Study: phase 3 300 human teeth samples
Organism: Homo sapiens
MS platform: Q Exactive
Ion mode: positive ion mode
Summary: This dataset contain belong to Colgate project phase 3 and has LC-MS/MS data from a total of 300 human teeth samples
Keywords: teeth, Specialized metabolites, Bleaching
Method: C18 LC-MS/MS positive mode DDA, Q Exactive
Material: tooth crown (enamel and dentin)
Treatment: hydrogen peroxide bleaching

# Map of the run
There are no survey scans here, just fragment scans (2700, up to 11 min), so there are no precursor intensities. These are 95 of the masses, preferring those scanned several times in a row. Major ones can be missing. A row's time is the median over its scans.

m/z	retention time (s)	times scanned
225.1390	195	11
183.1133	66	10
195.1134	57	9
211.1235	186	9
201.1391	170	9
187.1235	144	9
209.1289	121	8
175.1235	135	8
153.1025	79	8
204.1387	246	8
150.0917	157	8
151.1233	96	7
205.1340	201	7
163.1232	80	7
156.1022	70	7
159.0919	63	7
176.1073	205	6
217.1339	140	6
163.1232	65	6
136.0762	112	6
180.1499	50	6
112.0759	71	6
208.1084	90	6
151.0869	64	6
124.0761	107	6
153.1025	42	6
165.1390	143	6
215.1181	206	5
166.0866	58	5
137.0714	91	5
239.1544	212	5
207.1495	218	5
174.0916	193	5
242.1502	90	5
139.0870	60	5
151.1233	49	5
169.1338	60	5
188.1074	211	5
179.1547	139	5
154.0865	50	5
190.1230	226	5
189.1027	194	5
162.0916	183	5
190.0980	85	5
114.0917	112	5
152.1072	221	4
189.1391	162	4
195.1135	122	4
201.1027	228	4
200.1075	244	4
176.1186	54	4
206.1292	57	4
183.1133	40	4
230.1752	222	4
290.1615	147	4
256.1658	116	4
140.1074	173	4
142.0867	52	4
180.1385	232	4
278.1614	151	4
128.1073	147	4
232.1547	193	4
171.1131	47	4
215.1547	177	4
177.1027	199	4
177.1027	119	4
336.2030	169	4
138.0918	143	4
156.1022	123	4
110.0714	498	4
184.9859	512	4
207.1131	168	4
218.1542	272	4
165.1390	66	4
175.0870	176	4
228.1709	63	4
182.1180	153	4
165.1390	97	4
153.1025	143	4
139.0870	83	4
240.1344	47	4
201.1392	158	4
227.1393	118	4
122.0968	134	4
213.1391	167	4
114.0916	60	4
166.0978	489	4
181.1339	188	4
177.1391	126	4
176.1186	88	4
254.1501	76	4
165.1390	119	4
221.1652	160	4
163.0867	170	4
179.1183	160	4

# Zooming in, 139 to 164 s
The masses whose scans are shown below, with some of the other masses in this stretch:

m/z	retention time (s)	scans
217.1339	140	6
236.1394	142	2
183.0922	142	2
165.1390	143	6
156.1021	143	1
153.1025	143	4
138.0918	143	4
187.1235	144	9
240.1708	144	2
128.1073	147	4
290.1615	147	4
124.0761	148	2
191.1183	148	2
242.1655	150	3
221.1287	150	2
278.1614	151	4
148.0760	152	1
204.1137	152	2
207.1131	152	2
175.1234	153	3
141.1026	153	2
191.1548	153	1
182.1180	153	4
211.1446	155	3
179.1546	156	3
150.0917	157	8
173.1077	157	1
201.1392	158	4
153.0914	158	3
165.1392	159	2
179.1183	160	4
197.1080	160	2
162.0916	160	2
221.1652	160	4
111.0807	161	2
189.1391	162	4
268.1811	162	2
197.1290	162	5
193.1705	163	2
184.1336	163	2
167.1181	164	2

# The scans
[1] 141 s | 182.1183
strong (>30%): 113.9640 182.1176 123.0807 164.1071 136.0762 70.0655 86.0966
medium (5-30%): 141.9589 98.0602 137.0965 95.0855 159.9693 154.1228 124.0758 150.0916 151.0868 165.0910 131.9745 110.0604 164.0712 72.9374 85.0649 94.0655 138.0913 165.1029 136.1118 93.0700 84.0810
C10H16NO2+; most likely C10H15NO2 as [M+H]+. No structure assigned. (p = 0.85).
Annotated peaks:
m/z 182.1176 C10H16NO2+ (precursor)
m/z 165.0910 C10H13O2+ (loss of NH3)
m/z 164.1071 C10H14NO+ (loss of H2O)
m/z 154.1228 C9H16NO+ (loss of CO)
m/z 150.0916 C9H12NO+ (loss of CH4O)
m/z 138.0913 C8H12NO+ (loss of C2H4O)
m/z 137.0965 C9H13O+ (loss of CH3NO)
m/z 136.1118 C9H14N+ (loss of CH2O2)
m/z 136.0762 C8H10NO+ (loss of C2H6O)
m/z 124.0758 C7H10NO+ (loss of C3H6O)
m/z 123.0807 C8H11O+ (loss of C2H5NO)
m/z 110.0604 C6H8NO+ (loss of C4H8O)
m/z 98.0602 C5H8NO+ (loss of C5H8O)
m/z 95.0855 C7H11+ (loss of C3H5NO2)
m/z 94.0655 C6H8N+ (loss of C4H8O2)
m/z 93.0700 C7H9+ (loss of C3H7NO2)
m/z 86.0966 C5H12N+ (loss of C5H4O2)
m/z 85.0649 C5H9O+ (loss of C5H7NO)
m/z 84.0810 C5H10N+ (loss of C5H6O2)
m/z 70.0655 C4H8N+

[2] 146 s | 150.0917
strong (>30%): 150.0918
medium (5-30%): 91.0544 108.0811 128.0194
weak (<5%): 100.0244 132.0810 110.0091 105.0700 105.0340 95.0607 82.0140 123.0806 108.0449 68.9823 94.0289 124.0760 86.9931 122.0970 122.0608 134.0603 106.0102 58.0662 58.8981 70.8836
Tentative composition C9H12NO+. (p = 0.89).
Annotated peaks:
m/z 150.0918 C9H12NO+ (precursor)
m/z 134.0603 C8H8NO+ (loss of CH4)
m/z 132.0810 C9H10N+ (loss of H2O)
m/z 124.0760 C7H10NO+ (loss of C2H2)
m/z 123.0806 C8H11O+ (loss of HCN)
m/z 122.0970 C8H12N+ (loss of CO)
m/z 122.0608 C7H8NO+ (loss of C2H4)
m/z 108.0811 C7H10N+ (loss of C2H2O)
m/z 108.0449 C6H6NO+ (loss of C3H6)
m/z 105.0700 C8H9+ (loss of CH3NO)
m/z 105.0340 C7H5O+ (loss of C2H7N)
m/z 94.0289 C5H4NO+ (loss of C4H8)
m/z 91.0544 C7H7+ (loss of C2H5NO)
m/z 58.0662 C3H8N+ (loss of C6H4O)

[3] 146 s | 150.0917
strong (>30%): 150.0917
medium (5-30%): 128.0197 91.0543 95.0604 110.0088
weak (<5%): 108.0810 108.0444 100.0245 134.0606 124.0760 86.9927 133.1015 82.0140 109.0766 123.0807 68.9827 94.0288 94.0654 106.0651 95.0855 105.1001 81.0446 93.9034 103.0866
Tentative composition C9H12NO+.

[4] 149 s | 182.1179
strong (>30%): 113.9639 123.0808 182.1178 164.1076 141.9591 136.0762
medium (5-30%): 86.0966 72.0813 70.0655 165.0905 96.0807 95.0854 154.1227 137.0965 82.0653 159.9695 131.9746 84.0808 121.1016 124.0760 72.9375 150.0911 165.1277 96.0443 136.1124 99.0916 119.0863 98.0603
C10H16NO2+; most likely C10H15NO2 as [M+H]+. No structure assigned. (p = 0.86).
Annotated peaks:
m/z 182.1178 C10H16NO2+ (precursor)
m/z 165.0905 C10H13O2+ (loss of NH3)
m/z 164.1076 C10H14NO+ (loss of H2O)
m/z 154.1227 C9H16NO+ (loss of CO)
m/z 150.0911 C9H12NO+ (loss of CH4O)
m/z 137.0965 C9H13O+ (loss of CH3NO)
m/z 136.1124 C9H14N+ (loss of CH2O2)
m/z 136.0762 C8H10NO+ (loss of C2H6O)
m/z 124.0760 C7H10NO+ (loss of C3H6O)
m/z 123.0808 C8H11O+ (loss of C2H5NO)
m/z 121.1016 C9H13+ (loss of CH3NO2)
m/z 119.0863 C9H11+ (loss of CH5NO2)
m/z 98.0603 C5H8NO+ (loss of C5H8O)
m/z 96.0807 C6H10N+ (loss of C4H6O2)
m/z 96.0443 C5H6NO+ (loss of C5H10O)
m/z 95.0854 C7H11+ (loss of C3H5NO2)
m/z 86.0966 C5H12N+ (loss of C5H4O2)
m/z 84.0808 C5H10N+ (loss of C5H6O2)
m/z 82.0653 C5H8N+
m/z 72.0813 C4H10N+
m/z 70.0655 C4H8N+

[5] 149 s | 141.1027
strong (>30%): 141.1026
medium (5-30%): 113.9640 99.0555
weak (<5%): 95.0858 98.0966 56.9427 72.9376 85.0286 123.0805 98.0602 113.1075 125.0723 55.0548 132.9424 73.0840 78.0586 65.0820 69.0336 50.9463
C7H13N2O+; most likely C7H12N2O as [M+H]+. No structure assigned.

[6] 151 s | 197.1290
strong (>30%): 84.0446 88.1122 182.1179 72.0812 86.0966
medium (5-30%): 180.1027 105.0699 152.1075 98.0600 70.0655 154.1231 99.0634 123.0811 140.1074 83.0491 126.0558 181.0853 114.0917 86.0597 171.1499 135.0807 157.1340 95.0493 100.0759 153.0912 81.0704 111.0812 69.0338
Tentative composition C10H17N2O2+. (p = 0.88).
Annotated peaks:
m/z 180.1027 C10H14NO2+ (loss of NH3)
m/z 154.1231 C9H16NO+ (loss of HNCO)
m/z 153.0912 C9H13O2+ (loss of CH4N2)
m/z 152.1075 C9H14NO+ (loss of CH3NO)
m/z 140.1074 C8H14NO+ (loss of C2H3NO)
m/z 135.0807 C9H11O+ (loss of CH6N2O)
m/z 126.0558 C6H8NO2+ (loss of C4H9N)
m/z 123.0811 C8H11O+ (loss of C2H6N2O)
m/z 114.0917 C6H12NO+ (loss of C4H5NO)
m/z 111.0812 C7H11O+ (loss of C3H6N2O)
m/z 105.0699 C8H9+ (loss of C2H8N2O2)
m/z 100.0759 C5H10NO+ (loss of C5H7NO)
m/z 98.0600 C5H8NO+ (loss of C5H9NO)
m/z 95.0493 C6H7O+
m/z 88.1122 C5H14N+
m/z 86.0966 C5H12N+
m/z 86.0597 C4H8NO+
m/z 84.0446 C4H6NO+
m/z 83.0491 C5H7O+
m/z 81.0704 C6H9+
m/z 72.0812 C4H10N+
m/z 70.0655 C4H8N+
m/z 69.0338 C4H5O+

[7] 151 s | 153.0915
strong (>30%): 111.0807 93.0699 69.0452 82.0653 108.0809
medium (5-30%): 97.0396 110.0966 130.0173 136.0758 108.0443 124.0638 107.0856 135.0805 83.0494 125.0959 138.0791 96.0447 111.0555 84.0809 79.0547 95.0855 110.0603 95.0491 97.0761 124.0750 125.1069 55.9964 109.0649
Ion formula C9H13O2+; adduct and structure open.

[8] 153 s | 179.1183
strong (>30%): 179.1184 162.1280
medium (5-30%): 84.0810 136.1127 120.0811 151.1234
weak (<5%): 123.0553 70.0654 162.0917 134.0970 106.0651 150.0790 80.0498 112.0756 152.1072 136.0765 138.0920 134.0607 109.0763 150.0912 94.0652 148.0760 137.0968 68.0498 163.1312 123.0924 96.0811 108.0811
Ion formula C10H15N2O+; adduct and structure open. (p = 0.98).
Annotated peaks:
m/z 179.1184 C10H15N2O+ (precursor)
m/z 162.0917 C10H12NO+ (loss of NH3)
m/z 152.1072 C9H14NO+ (loss of HCN)
m/z 151.1234 C9H15N2+ (loss of CO)
m/z 150.0912 C9H12NO+ (loss of CH3N)
m/z 148.0760 C9H10NO+ (loss of CH5N)
m/z 138.0920 C8H12NO+ (loss of C2H3N)
m/z 137.0968 C9H13O+ (loss of CH2N2)
m/z 136.1127 C9H14N+ (loss of HNCO)
m/z 136.0765 C8H10NO+ (loss of C2H5N)
m/z 134.0970 C9H12N+ (loss of CH3NO)
m/z 134.0607 C8H8NO+ (loss of C2H7N)
m/z 123.0924 C7H11N2+ (loss of C3H4O)
m/z 123.0553 C6H7N2O+ (loss of C4H8)
m/z 120.0811 C8H10N+ (loss of C2H5NO)
m/z 112.0756 C6H10NO+ (loss of C4H5N)
m/z 109.0763 C6H9N2+ (loss of C4H6O)
m/z 108.0811 C7H10N+ (loss of C3H5NO)
m/z 106.0651 C7H8N+ (loss of C3H7NO)
m/z 96.0811 C6H10N+ (loss of C4H5NO)
m/z 94.0652 C6H8N+ (loss of C4H7NO)
m/z 84.0810 C5H10N+ (loss of C5H5NO)
m/z 80.0498 C5H6N+ (loss of C5H9NO)
m/z 70.0654 C4H8N+
m/z 68.0498 C4H6N+

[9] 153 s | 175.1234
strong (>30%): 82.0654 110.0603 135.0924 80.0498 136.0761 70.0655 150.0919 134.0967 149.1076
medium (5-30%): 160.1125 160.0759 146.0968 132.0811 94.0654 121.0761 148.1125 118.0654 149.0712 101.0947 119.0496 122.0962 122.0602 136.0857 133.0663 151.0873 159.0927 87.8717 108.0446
Tentative composition C11H15N2+. (p = 0.80).
Annotated peaks:
m/z 159.0927 C10H11N2+ (loss of CH4)
m/z 149.1076 C9H13N2+ (loss of C2H2)
m/z 148.1125 C10H14N+ (loss of HCN)
m/z 146.0968 C10H12N+ (loss of CH3N)
m/z 135.0924 C8H11N2+ (loss of C3H4)
m/z 134.0967 C9H12N+ (loss of C2H3N)
m/z 132.0811 C9H10N+ (loss of C2H5N)
m/z 122.0962 C8H12N+ (loss of C3H3N)
m/z 121.0761 C7H9N2+ (loss of C4H6)
m/z 118.0654 C8H8N+ (loss of C3H7N)
m/z 94.0654 C6H8N+ (loss of C5H7N)
m/z 82.0654 C5H8N+ (loss of C6H7N)
m/z 80.0498 C5H6N+ (loss of C6H9N)
m/z 70.0655 C4H8N+

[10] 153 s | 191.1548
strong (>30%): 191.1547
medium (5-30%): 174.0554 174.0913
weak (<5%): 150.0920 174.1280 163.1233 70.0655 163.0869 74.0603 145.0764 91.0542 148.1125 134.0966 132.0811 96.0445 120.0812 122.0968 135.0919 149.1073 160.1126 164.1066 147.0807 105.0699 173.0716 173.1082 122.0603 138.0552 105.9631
Tentative composition C12H19N2+. A better scan would help confirm this.

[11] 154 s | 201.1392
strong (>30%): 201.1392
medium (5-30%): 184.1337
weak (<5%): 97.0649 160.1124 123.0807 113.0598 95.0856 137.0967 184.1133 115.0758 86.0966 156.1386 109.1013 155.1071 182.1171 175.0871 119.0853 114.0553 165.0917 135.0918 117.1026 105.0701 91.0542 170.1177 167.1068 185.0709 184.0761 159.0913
Tentative composition C13H17N2+. A better scan would help confirm this.

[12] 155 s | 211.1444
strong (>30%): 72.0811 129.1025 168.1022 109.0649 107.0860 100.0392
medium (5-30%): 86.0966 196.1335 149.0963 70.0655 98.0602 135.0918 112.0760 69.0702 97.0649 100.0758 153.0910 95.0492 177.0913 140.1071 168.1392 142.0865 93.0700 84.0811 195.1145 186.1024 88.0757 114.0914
C11H19N2O2+; most likely C11H18N2O2 as [M+H]+. No structure assigned. (p = 0.76).
Annotated peaks:
m/z 168.1392 C10H18NO+ (loss of HNCO)
m/z 168.1022 C9H14NO2+ (loss of C2H5N)
m/z 153.0910 C9H13O2+ (loss of C2H6N2)
m/z 149.0963 C10H13O+ (loss of CH6N2O)
m/z 142.0865 C7H12NO2+ (loss of C4H7N)
m/z 140.1071 C8H14NO+ (loss of C3H5NO)
m/z 135.0918 C8H11N2+ (loss of C3H8O2)
m/z 129.1025 C6H13N2O+ (loss of C5H6O)
m/z 114.0914 C6H12NO+ (loss of C5H7NO)
m/z 112.0760 C6H10NO+ (loss of C5H9NO)
m/z 109.0649 C7H9O+
m/z 107.0860 C8H11+
m/z 100.0758 C5H10NO+
m/z 100.0392 C4H6NO2+
m/z 98.0602 C5H8NO+
m/z 97.0649 C6H9O+
m/z 95.0492 C6H7O+
m/z 93.0700 C7H9+
m/z 88.0757 C4H10NO+
m/z 86.0966 C5H12N+
m/z 84.0811 C5H10N+
m/z 72.0811 C4H10N+
m/z 70.0655 C4H8N+
m/z 69.0702 C5H9+

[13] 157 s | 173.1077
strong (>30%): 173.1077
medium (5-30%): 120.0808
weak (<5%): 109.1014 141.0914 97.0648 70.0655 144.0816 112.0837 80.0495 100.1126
Tentative composition C11H13N2+. A better scan would help confirm this. (p = 0.84).
Annotated peaks:
m/z 173.1077 C11H13N2+ (precursor)
m/z 144.0816 C10H10N+ (loss of CH3N)
m/z 120.0808 C8H10N+ (loss of C3H3N)
m/z 80.0495 C5H6N+ (loss of C6H7N)
m/z 70.0655 C4H8N+

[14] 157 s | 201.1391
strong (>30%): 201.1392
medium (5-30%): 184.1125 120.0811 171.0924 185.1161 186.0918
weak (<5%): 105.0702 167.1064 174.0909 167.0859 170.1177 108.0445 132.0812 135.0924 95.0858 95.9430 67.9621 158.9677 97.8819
Tentative composition C13H17N2+. (p = 0.70).
Annotated peaks:
m/z 201.1392 C13H17N2+ (precursor)
m/z 184.1125 C13H14N+ (loss of NH3)
m/z 171.0924 C11H11N2+ (loss of C2H6)
m/z 135.0924 C8H11N2+ (loss of C5H6)
m/z 132.0812 C9H10N+ (loss of C4H7N)
m/z 120.0811 C8H10N+ (loss of C5H7N)
m/z 105.0702 C8H9+ (loss of C5H8N2)
m/z 95.0858 C7H11+

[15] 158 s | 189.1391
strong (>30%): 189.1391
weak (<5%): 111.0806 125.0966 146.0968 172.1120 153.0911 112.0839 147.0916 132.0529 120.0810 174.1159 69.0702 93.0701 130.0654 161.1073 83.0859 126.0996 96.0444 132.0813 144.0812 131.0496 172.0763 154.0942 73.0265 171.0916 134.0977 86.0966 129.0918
Tentative composition C12H17N2+. A better scan would help confirm this.

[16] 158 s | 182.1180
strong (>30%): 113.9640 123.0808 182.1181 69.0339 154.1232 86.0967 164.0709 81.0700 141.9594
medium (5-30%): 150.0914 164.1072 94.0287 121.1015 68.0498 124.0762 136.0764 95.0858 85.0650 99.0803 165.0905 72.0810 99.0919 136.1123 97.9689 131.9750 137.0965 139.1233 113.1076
C10H16NO2+; most likely C10H15NO2 as [M+H]+. No structure assigned. (p = 0.86).
Annotated peaks:
m/z 182.1181 C10H16NO2+ (precursor)
m/z 165.0905 C10H13O2+ (loss of NH3)
m/z 164.1072 C10H14NO+ (loss of H2O)
m/z 154.1232 C9H16NO+ (loss of CO)
m/z 150.0914 C9H12NO+ (loss of CH4O)
m/z 137.0965 C9H13O+ (loss of CH3NO)
m/z 136.1123 C9H14N+ (loss of CH2O2)
m/z 136.0764 C8H10NO+ (loss of C2H6O)
m/z 124.0762 C7H10NO+ (loss of C3H6O)
m/z 123.0808 C8H11O+ (loss of C2H5NO)
m/z 121.1015 C9H13+ (loss of CH3NO2)
m/z 99.0803 C6H11O+ (loss of C4H5NO)
m/z 95.0858 C7H11+ (loss of C3H5NO2)
m/z 94.0287 C5H4NO+ (loss of C5H12O)
m/z 86.0967 C5H12N+ (loss of C5H4O2)
m/z 85.0650 C5H9O+ (loss of C5H7NO)
m/z 81.0700 C6H9+
m/z 72.0810 C4H10N+
m/z 69.0339 C4H5O+
m/z 68.0498 C4H6N+

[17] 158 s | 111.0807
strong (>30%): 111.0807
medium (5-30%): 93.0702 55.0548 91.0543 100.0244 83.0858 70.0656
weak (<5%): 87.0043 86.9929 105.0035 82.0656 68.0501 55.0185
Neutral losses: H2O to 93.0702, CO to 83.0858, C4H8 to 55.0185. Low-mass fragments fit 93.0702 C7H9+, 83.0858 C6H11+, 82.0656 C5H8N+, 70.0656 C4H8N+, 68.0501 C4H6N+, 55.0548 C4H7+. Often a marker: 70.0656 (proline immonium); isomers are possible. Formula: undetermined. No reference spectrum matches.

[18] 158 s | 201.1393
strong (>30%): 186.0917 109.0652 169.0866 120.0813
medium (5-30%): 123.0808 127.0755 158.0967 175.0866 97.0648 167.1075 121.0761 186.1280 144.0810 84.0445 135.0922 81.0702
Tentative composition C13H17N2+. A better scan would help confirm this. Much of the strong signal is not assigned to this ion.

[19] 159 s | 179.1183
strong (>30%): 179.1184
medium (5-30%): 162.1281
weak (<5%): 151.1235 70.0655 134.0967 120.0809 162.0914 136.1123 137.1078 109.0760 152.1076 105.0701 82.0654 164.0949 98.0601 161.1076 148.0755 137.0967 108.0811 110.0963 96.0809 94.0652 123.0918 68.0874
Ion formula C10H15N2O+; adduct and structure open. (p = 0.96).
Annotated peaks:
m/z 179.1184 C10H15N2O+ (precursor)
m/z 164.0949 C9H12N2O+•
m/z 162.0914 C10H12NO+ (loss of NH3)
m/z 161.1076 C10H13N2+ (loss of H2O)
m/z 152.1076 C9H14NO+ (loss of HCN)
m/z 151.1235 C9H15N2+ (loss of CO)
m/z 148.0755 C9H10NO+ (loss of CH5N)
m/z 137.1078 C8H13N2+ (loss of C2H2O)
m/z 137.0967 C9H13O+ (loss of CH2N2)
m/z 136.1123 C9H14N+ (loss of HNCO)
m/z 134.0967 C9H12N+ (loss of CH3NO)
m/z 123.0918 C7H11N2+ (loss of C3H4O)
m/z 120.0809 C8H10N+ (loss of C2H5NO)
m/z 110.0963 C7H12N+ (loss of C3H3NO)
m/z 109.0760 C6H9N2+ (loss of C4H6O)
m/z 108.0811 C7H10N+ (loss of C3H5NO)
m/z 105.0701 C8H9+ (loss of C2H6N2O)
m/z 98.0601 C5H8NO+ (loss of C5H7N)
m/z 96.0809 C6H10N+ (loss of C4H5NO)
m/z 94.0652 C6H8N+ (loss of C4H7NO)
m/z 82.0654 C5H8N+ (loss of C5H7NO)
m/z 70.0655 C4H8N+

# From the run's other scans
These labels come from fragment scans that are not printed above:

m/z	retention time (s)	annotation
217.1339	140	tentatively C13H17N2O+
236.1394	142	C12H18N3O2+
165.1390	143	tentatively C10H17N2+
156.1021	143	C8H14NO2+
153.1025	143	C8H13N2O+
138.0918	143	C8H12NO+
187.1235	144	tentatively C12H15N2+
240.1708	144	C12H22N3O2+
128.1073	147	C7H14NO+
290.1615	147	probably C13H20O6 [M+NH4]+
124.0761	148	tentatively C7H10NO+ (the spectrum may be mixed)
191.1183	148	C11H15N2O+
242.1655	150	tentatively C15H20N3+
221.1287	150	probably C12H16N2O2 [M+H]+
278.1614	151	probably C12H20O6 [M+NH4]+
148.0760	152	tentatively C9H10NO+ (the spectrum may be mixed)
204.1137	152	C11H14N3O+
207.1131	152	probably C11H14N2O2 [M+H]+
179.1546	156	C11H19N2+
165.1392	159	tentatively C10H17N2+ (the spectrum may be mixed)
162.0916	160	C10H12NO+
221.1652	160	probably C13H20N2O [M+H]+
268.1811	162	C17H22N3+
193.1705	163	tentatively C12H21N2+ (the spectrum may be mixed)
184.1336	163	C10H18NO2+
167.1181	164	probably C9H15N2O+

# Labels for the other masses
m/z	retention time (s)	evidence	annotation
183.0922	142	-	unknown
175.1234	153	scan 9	tentatively C11H15N2+
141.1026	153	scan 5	probably C7H12N2O [M+H]+
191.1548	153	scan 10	tentatively C12H19N2+
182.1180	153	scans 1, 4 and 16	probably C10H15NO2 [M+H]+
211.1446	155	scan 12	probably C11H18N2O2 [M+H]+
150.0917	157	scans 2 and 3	tentatively C9H12NO+
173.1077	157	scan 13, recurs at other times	tentatively C11H13N2+ (perhaps background, or a peak's tail)
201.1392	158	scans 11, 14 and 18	tentatively C13H17N2+
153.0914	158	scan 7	probably C9H13O2+
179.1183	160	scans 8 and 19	C10H15N2O+
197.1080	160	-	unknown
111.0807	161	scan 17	unknown
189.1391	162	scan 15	tentatively C12H17N2+
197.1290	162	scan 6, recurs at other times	tentatively C10H17N2O2+ (perhaps background, or a peak's tail)